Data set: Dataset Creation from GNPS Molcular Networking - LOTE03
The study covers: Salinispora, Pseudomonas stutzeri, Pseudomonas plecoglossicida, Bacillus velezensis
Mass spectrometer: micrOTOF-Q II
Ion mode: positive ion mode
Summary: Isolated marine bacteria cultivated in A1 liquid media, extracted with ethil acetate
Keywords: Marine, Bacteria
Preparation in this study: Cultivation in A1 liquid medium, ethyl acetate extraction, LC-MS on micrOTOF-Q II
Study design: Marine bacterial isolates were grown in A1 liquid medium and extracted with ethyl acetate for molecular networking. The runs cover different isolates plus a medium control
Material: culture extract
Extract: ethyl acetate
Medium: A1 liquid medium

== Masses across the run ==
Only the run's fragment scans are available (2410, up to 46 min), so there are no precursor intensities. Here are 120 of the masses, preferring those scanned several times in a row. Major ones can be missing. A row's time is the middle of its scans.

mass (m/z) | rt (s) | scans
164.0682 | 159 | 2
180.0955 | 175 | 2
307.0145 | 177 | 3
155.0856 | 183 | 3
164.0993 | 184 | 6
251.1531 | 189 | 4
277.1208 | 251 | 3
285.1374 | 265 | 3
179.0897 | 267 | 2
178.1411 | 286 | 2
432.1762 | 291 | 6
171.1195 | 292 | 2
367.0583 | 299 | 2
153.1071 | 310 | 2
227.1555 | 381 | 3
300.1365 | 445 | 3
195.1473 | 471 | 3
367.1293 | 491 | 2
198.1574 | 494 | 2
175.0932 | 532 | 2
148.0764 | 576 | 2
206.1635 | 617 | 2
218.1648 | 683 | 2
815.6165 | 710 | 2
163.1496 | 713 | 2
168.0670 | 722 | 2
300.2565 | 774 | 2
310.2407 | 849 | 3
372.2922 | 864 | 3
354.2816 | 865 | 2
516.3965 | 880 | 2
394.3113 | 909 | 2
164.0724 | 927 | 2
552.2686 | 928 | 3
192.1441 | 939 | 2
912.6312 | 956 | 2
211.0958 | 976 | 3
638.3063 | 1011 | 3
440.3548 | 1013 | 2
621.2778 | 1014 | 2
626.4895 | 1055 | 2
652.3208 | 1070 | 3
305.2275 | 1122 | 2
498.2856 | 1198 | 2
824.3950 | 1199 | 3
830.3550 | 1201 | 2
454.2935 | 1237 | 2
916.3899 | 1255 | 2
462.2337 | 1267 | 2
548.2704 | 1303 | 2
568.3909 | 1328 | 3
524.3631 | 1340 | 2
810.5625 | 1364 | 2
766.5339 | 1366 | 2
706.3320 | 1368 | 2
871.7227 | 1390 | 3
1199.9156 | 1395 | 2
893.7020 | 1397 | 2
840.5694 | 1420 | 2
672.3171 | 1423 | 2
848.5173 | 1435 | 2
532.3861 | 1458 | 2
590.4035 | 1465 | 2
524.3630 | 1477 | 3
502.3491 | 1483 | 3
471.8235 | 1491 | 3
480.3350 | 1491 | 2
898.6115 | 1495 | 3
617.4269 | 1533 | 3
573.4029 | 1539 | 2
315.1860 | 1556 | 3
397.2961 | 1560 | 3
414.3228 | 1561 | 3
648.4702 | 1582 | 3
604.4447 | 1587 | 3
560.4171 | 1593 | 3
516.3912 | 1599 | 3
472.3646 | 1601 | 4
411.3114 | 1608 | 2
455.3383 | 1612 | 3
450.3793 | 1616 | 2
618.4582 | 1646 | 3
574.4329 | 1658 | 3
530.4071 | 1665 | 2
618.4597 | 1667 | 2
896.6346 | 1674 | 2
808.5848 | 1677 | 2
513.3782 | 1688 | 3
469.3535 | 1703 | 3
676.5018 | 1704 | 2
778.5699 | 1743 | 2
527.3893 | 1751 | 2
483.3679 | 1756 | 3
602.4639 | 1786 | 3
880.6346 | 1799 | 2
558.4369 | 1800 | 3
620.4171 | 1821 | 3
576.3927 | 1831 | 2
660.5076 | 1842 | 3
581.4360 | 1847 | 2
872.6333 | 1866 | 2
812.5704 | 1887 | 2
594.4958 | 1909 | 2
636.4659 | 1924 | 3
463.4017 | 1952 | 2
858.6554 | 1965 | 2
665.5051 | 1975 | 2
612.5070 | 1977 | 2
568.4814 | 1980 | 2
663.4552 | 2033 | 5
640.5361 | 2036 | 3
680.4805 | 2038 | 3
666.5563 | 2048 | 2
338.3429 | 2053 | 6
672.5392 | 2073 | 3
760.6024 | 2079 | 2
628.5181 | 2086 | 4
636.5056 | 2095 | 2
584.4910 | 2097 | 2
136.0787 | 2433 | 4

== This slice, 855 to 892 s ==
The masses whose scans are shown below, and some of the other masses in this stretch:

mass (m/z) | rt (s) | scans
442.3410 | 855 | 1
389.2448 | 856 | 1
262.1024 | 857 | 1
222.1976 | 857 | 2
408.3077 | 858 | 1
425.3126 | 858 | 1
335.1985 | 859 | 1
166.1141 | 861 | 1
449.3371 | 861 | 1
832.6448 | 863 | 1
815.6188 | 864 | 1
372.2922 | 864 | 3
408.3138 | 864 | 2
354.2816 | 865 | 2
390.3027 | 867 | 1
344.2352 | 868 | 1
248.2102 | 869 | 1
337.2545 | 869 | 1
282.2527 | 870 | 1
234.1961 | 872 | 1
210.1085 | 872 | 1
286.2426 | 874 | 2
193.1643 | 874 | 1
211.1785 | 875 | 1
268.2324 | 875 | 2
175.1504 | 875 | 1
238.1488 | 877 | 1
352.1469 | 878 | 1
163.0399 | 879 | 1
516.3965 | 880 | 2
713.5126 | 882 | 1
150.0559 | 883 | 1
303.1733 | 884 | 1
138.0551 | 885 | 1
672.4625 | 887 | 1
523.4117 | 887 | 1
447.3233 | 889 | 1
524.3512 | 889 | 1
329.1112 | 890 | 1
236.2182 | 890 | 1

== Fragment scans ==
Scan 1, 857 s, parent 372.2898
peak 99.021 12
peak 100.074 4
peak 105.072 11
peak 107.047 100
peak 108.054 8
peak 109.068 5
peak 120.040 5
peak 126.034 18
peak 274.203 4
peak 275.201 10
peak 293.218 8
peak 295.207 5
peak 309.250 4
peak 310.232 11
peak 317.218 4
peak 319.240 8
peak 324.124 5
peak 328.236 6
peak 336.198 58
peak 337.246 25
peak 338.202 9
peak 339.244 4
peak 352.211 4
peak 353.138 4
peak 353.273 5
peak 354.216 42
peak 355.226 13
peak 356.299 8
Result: Composition C24H38NO2+; not identified further. A better scan would help confirm this. Much of the strong signal is not assigned to this ion.

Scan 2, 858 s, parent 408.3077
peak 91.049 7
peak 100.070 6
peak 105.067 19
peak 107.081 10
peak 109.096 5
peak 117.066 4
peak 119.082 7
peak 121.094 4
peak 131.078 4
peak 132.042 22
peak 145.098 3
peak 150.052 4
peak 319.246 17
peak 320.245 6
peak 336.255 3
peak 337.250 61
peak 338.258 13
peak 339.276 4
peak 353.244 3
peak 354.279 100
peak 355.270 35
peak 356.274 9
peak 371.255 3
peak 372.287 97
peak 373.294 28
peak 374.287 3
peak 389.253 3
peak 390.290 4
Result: Likely formula C24H41NO4 ([M+H]+, ion C24H42NO4+). Likely class: Steroids and steroid derivatives. A better scan would help confirm this.
Structure candidates for C24H41NO4 [M+H]+, most likely first:
CC(CCC(N)=O)C1CCC2C3C(O)CC4CC(O)CCC4(C)C3CC(O)C12C 0.16
CC(CCC(N)=O)C1CCC2C3C(O)C(O)C4CC(O)CCC4(C)C3CCC12C (in silico) 0.03
none of these 0.81

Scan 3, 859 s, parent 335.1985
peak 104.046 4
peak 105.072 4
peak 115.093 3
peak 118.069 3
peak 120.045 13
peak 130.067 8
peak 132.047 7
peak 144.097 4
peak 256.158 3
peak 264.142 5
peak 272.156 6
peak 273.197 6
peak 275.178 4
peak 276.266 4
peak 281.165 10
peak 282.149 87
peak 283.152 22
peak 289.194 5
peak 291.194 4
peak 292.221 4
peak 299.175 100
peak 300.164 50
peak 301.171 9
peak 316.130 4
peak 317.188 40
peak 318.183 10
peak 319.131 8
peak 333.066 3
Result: Assigned ions: 317.188 C18H25N2O3+, 299.175 C18H23N2O2+, 282.149 C18H20NO2+. Ion formula probably C18H27N2O4+.

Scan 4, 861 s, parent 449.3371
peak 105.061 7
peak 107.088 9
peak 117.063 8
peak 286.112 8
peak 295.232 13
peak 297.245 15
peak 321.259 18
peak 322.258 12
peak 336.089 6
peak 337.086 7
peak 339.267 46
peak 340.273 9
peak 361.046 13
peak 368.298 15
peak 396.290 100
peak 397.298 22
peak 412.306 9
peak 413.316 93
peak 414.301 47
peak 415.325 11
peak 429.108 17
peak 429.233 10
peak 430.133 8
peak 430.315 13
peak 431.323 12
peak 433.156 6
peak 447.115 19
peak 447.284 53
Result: Likely formula C26H44N2O4 ([M+H]+, ion C26H45N2O4+).

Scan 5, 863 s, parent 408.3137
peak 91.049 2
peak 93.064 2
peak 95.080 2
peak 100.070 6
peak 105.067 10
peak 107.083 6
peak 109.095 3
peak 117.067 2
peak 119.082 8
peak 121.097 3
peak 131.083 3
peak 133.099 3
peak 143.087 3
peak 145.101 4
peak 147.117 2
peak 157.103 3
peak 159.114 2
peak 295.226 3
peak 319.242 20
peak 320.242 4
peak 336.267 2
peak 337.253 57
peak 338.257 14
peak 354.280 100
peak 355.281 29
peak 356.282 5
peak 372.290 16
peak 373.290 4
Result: Likely formula C24H41NO4 ([M+H]+, ion C24H42NO4+). Likely class: Steroids and steroid derivatives.
Structure candidates for C24H41NO4 [M+H]+, most likely first:
CC(CCC(N)=O)C1CCC2C3C(O)CC4CC(O)CCC4(C)C3CC(O)C12C 0.17
CC(CCC(N)=O)C1CCC2C3C(O)C(O)C4CC(O)CCC4(C)C3CCC12C (in silico) 0.03
none of these 0.80

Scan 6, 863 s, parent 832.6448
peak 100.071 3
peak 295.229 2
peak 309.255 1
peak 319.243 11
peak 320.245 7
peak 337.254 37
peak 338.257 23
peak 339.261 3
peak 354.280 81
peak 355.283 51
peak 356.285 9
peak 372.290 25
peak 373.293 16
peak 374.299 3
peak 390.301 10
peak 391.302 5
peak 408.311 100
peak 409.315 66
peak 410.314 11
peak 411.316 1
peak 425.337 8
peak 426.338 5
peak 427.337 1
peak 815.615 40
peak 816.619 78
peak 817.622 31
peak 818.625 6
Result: Elutes with scan 5, and the two masses fit one molecule, C24H41NO4, as [M+H]+ there and [2M+NH4]+ here. The ion is then C48H86N3O8+.

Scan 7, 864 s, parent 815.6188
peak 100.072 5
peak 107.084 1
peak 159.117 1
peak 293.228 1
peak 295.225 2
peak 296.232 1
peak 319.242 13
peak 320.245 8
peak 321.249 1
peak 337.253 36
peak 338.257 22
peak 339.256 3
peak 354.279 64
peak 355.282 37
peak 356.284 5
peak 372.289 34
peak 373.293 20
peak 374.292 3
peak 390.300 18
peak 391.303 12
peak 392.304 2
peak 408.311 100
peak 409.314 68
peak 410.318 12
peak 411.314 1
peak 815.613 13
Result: Appears at about the same time as scan 5, and together they fit one molecule, C24H41NO4, as [M+H]+ there and [2M+H]+ here. The ion is then C48H83N2O8+.

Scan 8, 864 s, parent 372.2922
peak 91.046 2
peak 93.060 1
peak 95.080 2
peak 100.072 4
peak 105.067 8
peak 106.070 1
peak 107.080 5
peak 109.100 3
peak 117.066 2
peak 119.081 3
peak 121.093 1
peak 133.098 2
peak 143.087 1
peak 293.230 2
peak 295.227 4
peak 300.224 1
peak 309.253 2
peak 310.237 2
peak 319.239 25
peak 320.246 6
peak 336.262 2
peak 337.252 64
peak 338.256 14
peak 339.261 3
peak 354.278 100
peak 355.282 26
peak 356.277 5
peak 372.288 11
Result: Comes out with scan 5, and together they fit one molecule, C24H41NO4, as [M+H]+ there and [M+H-2H2O]+ here. The ion is then C24H38NO2+.
Structure candidates, most likely first:
CC(CCC(N)=O)C1CCC2C3C(O)CC4CC(O)CCC4(C)C3CC(O)C12C as [M+H-2H2O]+ 0.15
CC(CCC(N)=O)C1CCC2=C3CCC4CC(O)CCC4(C)C3CC(O)C21C as [M+H-H2O]+ 0.15
CC(CCC(N)=O)C1CCC2C3C(=O)CC4CC(O)CCC4(C)C3CCC12C as [M+H-H2O]+ 0.07
none of these 0.63

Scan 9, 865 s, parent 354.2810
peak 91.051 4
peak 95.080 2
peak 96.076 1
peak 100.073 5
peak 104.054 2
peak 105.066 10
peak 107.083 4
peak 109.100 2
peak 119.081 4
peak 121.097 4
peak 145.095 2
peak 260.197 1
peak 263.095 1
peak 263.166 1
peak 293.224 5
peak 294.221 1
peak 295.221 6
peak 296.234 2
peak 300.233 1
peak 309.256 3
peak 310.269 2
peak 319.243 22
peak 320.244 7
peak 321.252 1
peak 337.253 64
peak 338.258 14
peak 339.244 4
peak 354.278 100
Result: Composition C24H36NO+; not identified further. This ion alone may not settle the call.

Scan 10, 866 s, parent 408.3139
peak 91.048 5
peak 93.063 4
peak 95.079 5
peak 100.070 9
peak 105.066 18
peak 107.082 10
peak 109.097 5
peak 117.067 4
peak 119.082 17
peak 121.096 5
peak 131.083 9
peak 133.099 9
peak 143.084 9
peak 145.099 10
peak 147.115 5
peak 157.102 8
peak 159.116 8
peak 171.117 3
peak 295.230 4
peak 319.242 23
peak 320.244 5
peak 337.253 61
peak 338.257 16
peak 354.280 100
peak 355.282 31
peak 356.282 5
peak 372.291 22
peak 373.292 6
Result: Likely formula C24H41NO4 ([M+H]+, ion C24H42NO4+). Likely class: Steroids and steroid derivatives.
Structure candidates for C24H41NO4 [M+H]+, most likely first:
CC(CCC(N)=O)C1CCC2C3C(O)CC4CC(O)CCC4(C)C3CC(O)C12C 0.17
CC(CCC(N)=O)C1CCC2C3C(O)C(O)C4CC(O)CCC4(C)C3CCC12C (in silico) 0.03
none of these 0.80

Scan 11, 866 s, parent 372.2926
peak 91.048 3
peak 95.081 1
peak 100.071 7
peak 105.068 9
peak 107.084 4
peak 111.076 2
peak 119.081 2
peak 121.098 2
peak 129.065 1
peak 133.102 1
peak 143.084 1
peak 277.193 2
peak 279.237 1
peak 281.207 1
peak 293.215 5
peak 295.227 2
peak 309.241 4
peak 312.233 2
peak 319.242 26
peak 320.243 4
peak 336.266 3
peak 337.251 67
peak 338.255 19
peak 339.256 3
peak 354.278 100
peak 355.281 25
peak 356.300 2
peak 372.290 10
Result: Appears at about the same time as scan 5, and the two masses fit one molecule, C24H41NO4, as [M+H]+ there and [M+H-2H2O]+ here. So this ion is probably C24H38NO2+.
Structure candidates, most likely first:
CC(CCC(N)=O)C1CCC2C3C(O)CC4CC(O)CCC4(C)C3CC(O)C12C as [M+H-2H2O]+ 0.15
CC(CCC(N)=O)C1CCC2=C3CCC4CC(O)CCC4(C)C3CC(O)C21C as [M+H-H2O]+ 0.15
CC(CCC(N)=O)C1CCC2C3C(=O)CC4CC(O)CCC4(C)C3CCC12C as [M+H-H2O]+ 0.07
none of these 0.63

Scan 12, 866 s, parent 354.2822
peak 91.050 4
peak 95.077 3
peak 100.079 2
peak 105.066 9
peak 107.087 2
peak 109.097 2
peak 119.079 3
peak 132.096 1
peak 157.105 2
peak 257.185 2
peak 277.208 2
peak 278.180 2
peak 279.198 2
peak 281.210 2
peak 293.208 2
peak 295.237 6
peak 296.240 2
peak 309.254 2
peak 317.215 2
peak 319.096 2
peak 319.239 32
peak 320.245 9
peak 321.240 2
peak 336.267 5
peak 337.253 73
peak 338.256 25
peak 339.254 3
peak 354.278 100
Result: Ion formula probably C24H36NO+.

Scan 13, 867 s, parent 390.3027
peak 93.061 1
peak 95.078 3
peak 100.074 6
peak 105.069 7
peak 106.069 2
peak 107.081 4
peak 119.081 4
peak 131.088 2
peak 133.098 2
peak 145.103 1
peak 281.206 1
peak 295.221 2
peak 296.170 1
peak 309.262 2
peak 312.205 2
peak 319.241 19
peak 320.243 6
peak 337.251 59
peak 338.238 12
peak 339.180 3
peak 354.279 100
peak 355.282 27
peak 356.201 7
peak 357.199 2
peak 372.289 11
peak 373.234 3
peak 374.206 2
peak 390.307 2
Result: Comes out with scan 5, and together they fit one molecule, C24H41NO4, as [M+H]+ there and [M+H-H2O]+ here. So this ion is probably C24H40NO3+.
Structure candidates, most likely first:
CC(CCC(N)=O)C1CCC2C3C(O)CC4CC(O)CCC4(C)C3CC(O)C12C as [M+H-H2O]+ 0.23
CC(CCC(N)=O)C1CCC2C3C(=O)CC4CC(O)CCC4(C)C3CCC12C as [M+H]+ 0.13
CC(CCC(N)=O)C1CCC2C3C=CC4CC(O)CCC4(C)C3CC(O)C12C as [M+H]+ (in silico) 0.04
none of these 0.60

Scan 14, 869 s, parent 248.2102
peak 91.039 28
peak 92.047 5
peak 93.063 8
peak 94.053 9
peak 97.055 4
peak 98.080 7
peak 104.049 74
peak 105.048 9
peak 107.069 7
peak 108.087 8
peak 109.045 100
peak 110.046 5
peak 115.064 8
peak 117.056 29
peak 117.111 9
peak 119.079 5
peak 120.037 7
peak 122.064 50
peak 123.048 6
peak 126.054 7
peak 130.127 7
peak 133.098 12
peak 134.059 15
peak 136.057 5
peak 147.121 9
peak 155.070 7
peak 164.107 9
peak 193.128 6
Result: Not annotated.

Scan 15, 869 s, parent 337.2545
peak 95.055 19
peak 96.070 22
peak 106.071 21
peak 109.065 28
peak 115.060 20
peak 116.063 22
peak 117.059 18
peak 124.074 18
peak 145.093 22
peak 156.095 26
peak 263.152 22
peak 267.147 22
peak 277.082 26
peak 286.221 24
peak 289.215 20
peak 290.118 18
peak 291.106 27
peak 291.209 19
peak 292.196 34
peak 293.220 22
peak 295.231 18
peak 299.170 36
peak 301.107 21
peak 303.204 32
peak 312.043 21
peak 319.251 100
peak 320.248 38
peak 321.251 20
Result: Ion formula probably C24H33O+. Possibly formed in the source.

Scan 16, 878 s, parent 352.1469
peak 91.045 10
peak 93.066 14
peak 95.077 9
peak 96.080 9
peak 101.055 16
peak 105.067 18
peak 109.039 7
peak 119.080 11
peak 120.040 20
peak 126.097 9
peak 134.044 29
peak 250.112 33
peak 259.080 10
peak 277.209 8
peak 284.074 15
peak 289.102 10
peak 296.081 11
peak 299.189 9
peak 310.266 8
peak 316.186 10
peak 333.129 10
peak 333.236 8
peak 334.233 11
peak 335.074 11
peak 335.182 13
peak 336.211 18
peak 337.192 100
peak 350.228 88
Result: Mass differences fit C4H8 to 296.081. By mass alone: 119.080 C4H11N2O2+.

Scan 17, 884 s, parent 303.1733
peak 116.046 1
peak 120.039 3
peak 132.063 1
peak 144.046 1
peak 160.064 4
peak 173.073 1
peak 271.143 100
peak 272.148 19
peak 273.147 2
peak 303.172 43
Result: Tentative formulas, best first: C17H23N2O3+ 0.18.

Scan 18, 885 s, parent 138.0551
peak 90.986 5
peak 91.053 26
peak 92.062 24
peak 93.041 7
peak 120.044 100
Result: Composition C7H8NO2+; not identified further.

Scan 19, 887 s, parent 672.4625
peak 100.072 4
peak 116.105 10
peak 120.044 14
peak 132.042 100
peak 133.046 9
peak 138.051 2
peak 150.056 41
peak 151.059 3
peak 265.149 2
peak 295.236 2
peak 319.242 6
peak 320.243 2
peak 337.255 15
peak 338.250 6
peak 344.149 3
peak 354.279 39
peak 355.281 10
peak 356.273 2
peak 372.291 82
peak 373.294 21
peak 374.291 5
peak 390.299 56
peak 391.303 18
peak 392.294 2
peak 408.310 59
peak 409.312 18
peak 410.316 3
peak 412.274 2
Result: Tentative formulas, best first: C43H62NO5+ 0.11.

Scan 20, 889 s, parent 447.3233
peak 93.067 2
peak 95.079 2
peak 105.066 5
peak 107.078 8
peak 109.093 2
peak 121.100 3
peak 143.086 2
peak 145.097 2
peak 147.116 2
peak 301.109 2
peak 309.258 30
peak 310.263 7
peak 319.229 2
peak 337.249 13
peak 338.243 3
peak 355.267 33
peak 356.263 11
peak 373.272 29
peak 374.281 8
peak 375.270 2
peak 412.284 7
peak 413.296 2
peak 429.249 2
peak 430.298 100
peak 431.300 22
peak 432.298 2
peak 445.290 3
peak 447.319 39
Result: Likely formula C26H42N2O4 ([M+H]+, ion C26H43N2O4+).
Structure candidates for C26H42N2O4 [M+H]+, most likely first:
CC(CCC(=O)NCC(N)=O)C1CCC2C3CCC4CC(O)CCC4(C)C3CC(=O)C12C (in silico) 0.18
none of these 0.82

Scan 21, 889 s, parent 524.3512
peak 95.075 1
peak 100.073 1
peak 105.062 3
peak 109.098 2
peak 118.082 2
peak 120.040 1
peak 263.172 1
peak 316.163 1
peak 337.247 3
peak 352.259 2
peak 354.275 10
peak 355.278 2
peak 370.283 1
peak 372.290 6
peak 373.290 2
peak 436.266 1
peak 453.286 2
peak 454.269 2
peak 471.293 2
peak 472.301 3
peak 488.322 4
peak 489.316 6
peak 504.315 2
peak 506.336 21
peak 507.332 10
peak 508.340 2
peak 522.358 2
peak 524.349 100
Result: Mass differences fit H2O to 506.336, H2O + NH3 to 489.316.

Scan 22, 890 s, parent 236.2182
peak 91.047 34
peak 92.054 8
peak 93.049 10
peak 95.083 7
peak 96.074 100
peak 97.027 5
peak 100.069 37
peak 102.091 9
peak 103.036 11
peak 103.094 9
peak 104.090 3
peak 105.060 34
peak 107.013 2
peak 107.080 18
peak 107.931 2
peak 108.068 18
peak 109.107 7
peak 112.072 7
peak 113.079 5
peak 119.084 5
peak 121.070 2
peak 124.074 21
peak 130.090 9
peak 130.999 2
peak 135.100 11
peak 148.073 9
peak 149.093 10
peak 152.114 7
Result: By mass alone: 135.100 C6H15O3+.

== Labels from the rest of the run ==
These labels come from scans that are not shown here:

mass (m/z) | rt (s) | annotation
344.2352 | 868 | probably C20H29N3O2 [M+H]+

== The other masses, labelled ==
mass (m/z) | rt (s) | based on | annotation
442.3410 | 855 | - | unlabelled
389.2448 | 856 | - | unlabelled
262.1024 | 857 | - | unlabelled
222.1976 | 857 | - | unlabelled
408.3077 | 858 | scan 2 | probably C24H41NO4 [M+H]+
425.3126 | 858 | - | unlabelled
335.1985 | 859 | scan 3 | tentatively C18H27N2O4+
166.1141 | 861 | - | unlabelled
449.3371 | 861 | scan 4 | probably C26H44N2O4 [M+H]+
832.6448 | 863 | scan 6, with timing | probably [2M+NH4]+ of the molecule that gives 408.3138 (C24H41NO4)
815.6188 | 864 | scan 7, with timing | probably [2M+H]+ of the molecule that gives 408.3138 (C24H41NO4)
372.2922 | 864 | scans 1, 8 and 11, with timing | probably [M+H-2H2O]+ of the molecule that gives 408.3138 (C24H41NO4)
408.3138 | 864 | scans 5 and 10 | probably C24H41NO4 [M+H]+
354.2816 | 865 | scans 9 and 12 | probably C24H36NO+
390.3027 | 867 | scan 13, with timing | probably [M+H-H2O]+ of the molecule that gives 408.3138 (C24H41NO4)
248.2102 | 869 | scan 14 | unlabelled
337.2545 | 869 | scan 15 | tentatively C24H33O+
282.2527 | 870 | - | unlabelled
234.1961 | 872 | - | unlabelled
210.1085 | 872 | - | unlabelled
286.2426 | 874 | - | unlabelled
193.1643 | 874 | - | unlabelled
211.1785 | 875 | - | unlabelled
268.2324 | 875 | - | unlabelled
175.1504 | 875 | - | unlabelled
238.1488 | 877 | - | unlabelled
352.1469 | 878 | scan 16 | unlabelled
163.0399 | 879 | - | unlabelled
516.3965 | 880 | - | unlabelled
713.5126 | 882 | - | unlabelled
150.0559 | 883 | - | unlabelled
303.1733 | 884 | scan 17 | unlabelled
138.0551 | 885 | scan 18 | C7H8NO2+
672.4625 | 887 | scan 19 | unlabelled
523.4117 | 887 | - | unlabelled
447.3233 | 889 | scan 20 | probably C26H42N2O4 [M+H]+
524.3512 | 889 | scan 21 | unlabelled
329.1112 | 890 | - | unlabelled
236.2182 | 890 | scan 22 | unlabelled

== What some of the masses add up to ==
- At 864 s, 5 masses probably come from one molecule, C24H41NO4: 408.3138 [M+H]+, 390.3027 [M+H-H2O]+, 372.2922 [M+H-2H2O]+, 815.6188 [2M+H]+ and 832.6448 [2M+NH4]+.